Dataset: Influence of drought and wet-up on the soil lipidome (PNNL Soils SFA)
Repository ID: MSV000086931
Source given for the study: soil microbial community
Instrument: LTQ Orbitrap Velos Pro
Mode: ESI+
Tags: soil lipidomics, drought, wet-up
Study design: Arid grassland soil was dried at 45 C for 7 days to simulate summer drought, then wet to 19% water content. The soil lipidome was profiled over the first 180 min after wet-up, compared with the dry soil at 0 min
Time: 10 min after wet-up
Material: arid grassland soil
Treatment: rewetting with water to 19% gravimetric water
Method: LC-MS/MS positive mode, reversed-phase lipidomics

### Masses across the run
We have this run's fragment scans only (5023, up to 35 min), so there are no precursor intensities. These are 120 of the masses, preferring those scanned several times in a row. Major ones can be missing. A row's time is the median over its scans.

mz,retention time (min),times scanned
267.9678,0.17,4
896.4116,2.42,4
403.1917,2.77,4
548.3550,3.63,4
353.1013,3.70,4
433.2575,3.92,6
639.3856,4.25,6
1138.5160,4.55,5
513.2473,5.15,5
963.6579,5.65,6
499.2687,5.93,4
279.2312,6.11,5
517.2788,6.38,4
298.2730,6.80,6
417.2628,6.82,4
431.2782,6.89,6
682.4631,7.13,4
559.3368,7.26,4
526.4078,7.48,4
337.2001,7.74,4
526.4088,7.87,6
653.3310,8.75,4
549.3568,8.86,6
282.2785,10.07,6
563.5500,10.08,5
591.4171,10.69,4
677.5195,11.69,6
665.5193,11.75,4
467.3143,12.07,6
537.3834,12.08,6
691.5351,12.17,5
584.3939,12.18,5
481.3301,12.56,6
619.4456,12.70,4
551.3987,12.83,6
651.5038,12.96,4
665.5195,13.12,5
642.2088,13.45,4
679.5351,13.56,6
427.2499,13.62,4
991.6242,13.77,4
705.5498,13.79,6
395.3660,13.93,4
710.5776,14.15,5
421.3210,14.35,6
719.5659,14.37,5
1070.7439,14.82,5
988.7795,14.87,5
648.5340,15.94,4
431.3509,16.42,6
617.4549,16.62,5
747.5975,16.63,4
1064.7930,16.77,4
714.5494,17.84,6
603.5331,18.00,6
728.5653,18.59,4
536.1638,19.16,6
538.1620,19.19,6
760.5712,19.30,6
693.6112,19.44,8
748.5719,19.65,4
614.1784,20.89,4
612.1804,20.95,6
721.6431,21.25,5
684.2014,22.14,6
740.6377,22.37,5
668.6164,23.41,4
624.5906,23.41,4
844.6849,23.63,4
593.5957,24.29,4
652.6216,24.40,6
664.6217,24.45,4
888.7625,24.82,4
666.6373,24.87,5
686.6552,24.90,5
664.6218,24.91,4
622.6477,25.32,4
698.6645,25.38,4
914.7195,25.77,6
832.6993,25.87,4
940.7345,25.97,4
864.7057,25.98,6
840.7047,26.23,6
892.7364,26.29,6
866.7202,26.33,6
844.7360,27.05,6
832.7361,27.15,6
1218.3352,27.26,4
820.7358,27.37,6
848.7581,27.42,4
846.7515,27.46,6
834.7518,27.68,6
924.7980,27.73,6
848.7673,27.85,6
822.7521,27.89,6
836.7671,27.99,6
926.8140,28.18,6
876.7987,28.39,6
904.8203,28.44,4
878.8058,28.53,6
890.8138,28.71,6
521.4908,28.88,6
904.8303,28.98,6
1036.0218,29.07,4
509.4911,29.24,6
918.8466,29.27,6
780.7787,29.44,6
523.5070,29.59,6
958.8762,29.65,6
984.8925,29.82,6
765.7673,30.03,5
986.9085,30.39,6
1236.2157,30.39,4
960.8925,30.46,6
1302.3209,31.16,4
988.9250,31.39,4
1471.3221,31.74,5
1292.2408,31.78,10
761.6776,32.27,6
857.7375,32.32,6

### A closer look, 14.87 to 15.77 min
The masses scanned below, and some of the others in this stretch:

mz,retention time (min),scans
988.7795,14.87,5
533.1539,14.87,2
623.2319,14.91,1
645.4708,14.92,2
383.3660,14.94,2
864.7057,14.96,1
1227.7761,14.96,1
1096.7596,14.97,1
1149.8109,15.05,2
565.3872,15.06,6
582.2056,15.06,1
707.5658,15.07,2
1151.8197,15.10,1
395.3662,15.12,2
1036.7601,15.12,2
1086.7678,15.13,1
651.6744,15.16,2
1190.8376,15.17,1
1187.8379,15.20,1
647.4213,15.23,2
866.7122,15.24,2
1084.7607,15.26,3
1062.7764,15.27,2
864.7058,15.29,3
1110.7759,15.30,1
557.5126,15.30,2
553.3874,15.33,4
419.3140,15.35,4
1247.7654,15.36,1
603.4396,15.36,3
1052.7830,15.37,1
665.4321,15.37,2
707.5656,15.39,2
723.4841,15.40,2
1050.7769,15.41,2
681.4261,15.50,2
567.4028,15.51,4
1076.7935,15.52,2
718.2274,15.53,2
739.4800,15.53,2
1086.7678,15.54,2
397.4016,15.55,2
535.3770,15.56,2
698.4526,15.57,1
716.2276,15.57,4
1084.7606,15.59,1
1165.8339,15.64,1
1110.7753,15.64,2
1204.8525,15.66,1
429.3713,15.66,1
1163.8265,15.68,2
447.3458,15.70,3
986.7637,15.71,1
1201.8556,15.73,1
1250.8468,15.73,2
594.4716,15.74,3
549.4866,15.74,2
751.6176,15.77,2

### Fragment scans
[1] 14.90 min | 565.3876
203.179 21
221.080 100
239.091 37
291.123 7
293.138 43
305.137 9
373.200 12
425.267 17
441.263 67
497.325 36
Likely formula C36H52O5 ([M+H]+, ion C36H53O5+). Estimated probability 0.81.
Ranked candidates for C36H52O5 [M+H]+: CCC(C)C(=O)C12C(=O)C3=C(OC(C)(C)C4OC34)C(CC=C(C)C)(CC(CC=C(C)C)C1(C)CCC=C(C)C)C2=O (in silico) (0.14) | none of these (0.86)

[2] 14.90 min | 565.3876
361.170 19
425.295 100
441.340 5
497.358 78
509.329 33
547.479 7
Ion formula probably C36H53O5+. A better scan would help confirm this. Some main peaks are unassigned, so the spectrum may be mixed.

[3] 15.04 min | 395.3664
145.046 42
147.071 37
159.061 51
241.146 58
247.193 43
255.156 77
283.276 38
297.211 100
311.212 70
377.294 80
Ion formula probably C29H47+. A better scan would help confirm this. Some main peaks are unassigned, so the spectrum may be mixed.

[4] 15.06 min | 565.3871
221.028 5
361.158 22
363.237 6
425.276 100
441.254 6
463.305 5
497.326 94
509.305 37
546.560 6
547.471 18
Ion formula probably C36H53O5+. A better scan would help confirm this. Some main peaks are unassigned, so the spectrum may be mixed.

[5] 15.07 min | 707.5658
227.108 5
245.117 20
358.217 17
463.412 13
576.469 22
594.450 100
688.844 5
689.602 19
Ranked ion formulas (unconfirmed): C38H80N2O7P+ 0.08.

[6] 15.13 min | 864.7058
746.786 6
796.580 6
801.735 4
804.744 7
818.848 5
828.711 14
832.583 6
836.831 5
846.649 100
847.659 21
Ion formula probably C55H94NO6+. A better scan would help confirm this. Some main peaks are unassigned, so the spectrum may be mixed.

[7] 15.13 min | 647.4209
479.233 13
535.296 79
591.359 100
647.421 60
Ranked ion formulas (unconfirmed): C30H63O14+ 0.50. Top candidate: [M+H]+ of C30H62O14. Precursor loses C4H8 to 591.359.

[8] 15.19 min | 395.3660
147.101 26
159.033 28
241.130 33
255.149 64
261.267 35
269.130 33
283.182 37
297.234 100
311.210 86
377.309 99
Ion formula probably C29H47+. A better scan would help confirm this. Some main peaks are unassigned, so the spectrum may be mixed.

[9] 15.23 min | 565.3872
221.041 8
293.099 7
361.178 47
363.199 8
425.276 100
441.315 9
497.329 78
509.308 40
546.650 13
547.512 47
Ion formula probably C36H53O5+. A better scan would help confirm this. Some main peaks are unassigned, so the spectrum may be mixed.

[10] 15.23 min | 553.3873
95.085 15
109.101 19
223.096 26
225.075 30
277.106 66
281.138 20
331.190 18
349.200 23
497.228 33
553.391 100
By mass alone: 109.101 C8H13+, 95.085 C7H11+.

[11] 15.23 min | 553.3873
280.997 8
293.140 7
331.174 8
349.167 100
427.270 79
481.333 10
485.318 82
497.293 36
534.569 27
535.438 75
Ion formula probably C35H53O5+. A better scan would help confirm this. Some main peaks are unassigned, so the spectrum may be mixed.

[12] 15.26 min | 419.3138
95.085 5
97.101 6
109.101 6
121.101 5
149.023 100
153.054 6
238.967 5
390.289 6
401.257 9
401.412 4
Tentatively Diisononyl phthalate, CC(C)CCCCCCOC(=O)c1ccccc1C(=O)OCCCCCCC(C)C or a related isomer (C26H42O4, [M+H]+). Estimated probability 0.57. Likely class: Benzene and substituted derivatives.

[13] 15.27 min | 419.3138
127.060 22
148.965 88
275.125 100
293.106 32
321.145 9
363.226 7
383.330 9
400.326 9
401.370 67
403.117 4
Composition C26H43O4+; not identified further. A better scan would help confirm this. Some main peaks are unassigned, so the spectrum may be mixed.

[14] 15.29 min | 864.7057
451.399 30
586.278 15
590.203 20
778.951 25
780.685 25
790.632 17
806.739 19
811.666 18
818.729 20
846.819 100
Ion formula probably C55H94NO6+. Some main peaks are unassigned, so the spectrum may be mixed.

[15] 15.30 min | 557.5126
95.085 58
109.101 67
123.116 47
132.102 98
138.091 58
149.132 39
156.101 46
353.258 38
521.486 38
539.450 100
Ion formula probably C34H69O5+.

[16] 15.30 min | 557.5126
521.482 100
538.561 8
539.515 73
Ion formula probably C34H69O5+. A better scan would help confirm this. Some main peaks are unassigned, so the spectrum may be mixed.

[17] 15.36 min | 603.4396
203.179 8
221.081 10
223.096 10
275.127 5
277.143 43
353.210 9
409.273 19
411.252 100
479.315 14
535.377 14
Ion formula probably C40H59O4+. Estimated probability 0.51.

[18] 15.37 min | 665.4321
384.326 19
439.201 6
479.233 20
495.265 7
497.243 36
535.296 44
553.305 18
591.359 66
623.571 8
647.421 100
Ranked ion formulas (unconfirmed): C43H57N2O4+ 0.08. Precursor loses H2O to 647.421.

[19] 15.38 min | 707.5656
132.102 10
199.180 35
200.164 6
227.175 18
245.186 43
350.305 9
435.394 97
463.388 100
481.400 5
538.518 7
Ranked ion formulas (unconfirmed): C38H80N2O7P+ 0.10. By mass alone: 132.102 C6H14NO2+.

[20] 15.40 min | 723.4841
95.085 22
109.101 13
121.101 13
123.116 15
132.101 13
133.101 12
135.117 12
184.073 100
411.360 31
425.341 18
By mass alone: 135.117 C10H15+, 123.116 C9H15+, 121.101 C9H13+, 109.101 C8H13+, 95.085 C7H11+.

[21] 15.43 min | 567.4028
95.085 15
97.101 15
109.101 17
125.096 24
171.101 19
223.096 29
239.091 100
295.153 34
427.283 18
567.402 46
Likely formula C36H54O5 ([M+H]+, ion C36H55O5+). Estimated probability 0.78. Likely class: Prenol lipids.

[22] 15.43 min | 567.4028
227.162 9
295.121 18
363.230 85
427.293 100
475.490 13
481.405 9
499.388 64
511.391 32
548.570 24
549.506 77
Ion formula probably C36H55O5+. A better scan would help confirm this. Some main peaks are unassigned, so the spectrum may be mixed.

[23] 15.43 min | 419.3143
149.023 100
Likely formula C26H42O4 ([M+H]+, ion C26H43O4+). Estimated probability 0.77. Likely class: Benzene and substituted derivatives.
Ranked candidates for C26H42O4 [M+H]+: Diisononyl phthalate, CC(C)CCCCCCOC(=O)c1ccccc1C(=O)OCCCCCCC(C)C (0.27) | Octyl decyl phthalate, CCCCCCCCCCOC(=O)c1ccccc1C(=O)OCCCCCCCC (0.04) | Dinonyl phthalate, CCCCCCCCCOC(=O)c1ccccc1C(=O)OCCCCCCCCC (0.03) | none of these (0.66)

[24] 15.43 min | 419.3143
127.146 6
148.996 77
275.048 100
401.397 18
Ion formula probably C26H43O4+. Some main peaks are unassigned, so the spectrum may be mixed.

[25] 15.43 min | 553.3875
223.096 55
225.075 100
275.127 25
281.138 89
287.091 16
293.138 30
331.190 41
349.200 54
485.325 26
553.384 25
Likely formula C35H52O5 ([M+H]+, ion C35H53O5+). Estimated probability 0.78. Likely class: Prenol lipids.

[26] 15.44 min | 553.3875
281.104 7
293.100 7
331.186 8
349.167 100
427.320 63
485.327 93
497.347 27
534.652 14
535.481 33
Ion formula probably C35H53O5+.

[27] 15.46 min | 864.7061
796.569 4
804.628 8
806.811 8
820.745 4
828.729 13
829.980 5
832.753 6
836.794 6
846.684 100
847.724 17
Ion formula probably C55H94NO6+.

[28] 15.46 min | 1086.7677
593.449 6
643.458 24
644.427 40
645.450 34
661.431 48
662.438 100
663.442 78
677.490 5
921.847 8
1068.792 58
Ion formula probably C70H104NO8+. Another ion of the same compound would help confirm this. Estimated probability 0.67.

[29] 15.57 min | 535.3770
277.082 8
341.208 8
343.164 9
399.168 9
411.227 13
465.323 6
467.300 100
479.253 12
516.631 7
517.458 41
Ion formula probably C35H51O4+. A better scan would help confirm this. Some main peaks are unassigned, so the spectrum may be mixed.

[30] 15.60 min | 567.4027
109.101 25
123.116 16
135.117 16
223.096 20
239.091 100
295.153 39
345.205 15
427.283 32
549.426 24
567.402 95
Tentatively Furoadhyperforin B, CCC(C)C(=O)C12C(=O)C3=C(OC(C(C)(C)O)C3)C(CC=C(C)C)(CC(CC=C(C)C)C1(C)CCC=C(C)C)C2=O or a related isomer (C36H54O5, [M+H]+). Estimated probability 0.51. Likely class: Prenol lipids.

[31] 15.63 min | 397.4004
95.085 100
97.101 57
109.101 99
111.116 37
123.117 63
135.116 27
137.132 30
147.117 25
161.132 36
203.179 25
Likely formula C26H52O2 ([M+H]+, ion C26H53O2+). Estimated probability 0.77.

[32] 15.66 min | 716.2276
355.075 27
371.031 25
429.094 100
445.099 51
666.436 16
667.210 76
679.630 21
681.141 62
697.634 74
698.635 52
Likely siloxane background ion. A better scan would help confirm this. Estimated probability 0.93.

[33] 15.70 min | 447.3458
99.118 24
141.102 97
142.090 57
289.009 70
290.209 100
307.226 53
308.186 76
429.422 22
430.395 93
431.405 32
Composition C28H47O4+; not identified further. A better scan would help confirm this. Some main peaks are unassigned, so the spectrum may be mixed.

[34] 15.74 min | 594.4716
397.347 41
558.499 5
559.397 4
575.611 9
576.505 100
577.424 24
Ion formula probably C35H64NO6+. Some main peaks are unassigned, so the spectrum may be mixed.

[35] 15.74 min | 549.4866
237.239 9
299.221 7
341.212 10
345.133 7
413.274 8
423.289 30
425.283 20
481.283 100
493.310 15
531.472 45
Ion formula probably C35H65O4+. A better scan would help confirm this. Some main peaks are unassigned, so the spectrum may be mixed.

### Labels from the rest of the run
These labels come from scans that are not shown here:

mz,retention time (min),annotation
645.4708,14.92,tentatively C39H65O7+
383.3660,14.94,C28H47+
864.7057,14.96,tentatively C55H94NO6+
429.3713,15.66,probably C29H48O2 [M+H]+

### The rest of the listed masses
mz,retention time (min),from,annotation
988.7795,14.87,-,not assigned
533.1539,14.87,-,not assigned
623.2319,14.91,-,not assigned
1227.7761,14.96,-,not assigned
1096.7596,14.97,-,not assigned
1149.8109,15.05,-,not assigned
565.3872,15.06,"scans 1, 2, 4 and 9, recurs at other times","probably C36H52O5 [M+H]+ (perhaps background, or a peak's tail)"
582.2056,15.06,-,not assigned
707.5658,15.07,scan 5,not assigned
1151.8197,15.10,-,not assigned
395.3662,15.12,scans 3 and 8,tentatively C29H47+ (the spectrum may be mixed)
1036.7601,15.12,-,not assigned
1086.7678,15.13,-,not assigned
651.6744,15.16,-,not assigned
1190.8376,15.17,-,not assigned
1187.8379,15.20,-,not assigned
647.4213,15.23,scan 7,not assigned
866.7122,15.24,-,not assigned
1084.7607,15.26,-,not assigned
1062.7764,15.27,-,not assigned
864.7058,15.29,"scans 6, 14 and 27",tentatively C55H94NO6+ (the spectrum may be mixed)
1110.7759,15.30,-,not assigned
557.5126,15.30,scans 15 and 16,tentatively C34H69O5+
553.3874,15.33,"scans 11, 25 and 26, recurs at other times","probably C35H52O5 [M+H]+ (perhaps background, or a peak's tail)"
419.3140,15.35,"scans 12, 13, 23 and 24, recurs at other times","tentatively Diisononyl phthalate or an isomer, C26H42O4 [M+H]+, usually a lab contaminant (perhaps background, or a peak's tail)"
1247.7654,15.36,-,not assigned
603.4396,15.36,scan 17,tentatively C40H59O4+
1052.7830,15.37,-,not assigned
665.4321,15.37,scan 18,not assigned
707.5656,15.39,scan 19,not assigned
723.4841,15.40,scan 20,not assigned
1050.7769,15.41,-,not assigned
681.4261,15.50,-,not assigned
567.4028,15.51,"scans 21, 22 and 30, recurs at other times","tentatively Furoadhyperforin B or an isomer, C36H54O5 [M+H]+ (perhaps background, or a peak's tail)"
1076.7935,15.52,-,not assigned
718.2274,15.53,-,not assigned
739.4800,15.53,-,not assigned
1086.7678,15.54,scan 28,tentatively C70H104NO8+
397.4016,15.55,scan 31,probably C26H52O2 [M+H]+
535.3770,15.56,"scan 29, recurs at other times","tentatively C35H51O4+ (the spectrum may be mixed) (perhaps background, or a peak's tail)"
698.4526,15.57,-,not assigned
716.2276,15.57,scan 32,probably a siloxane background ion
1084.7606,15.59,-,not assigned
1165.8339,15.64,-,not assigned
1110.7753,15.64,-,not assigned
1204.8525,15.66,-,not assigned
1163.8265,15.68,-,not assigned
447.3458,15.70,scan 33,probably C28H47O4+ (the spectrum may be mixed)
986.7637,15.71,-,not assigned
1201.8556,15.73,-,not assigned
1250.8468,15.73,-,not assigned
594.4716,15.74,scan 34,tentatively C35H64NO6+ (the spectrum may be mixed)
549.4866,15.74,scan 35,tentatively C35H65O4+ (the spectrum may be mixed)
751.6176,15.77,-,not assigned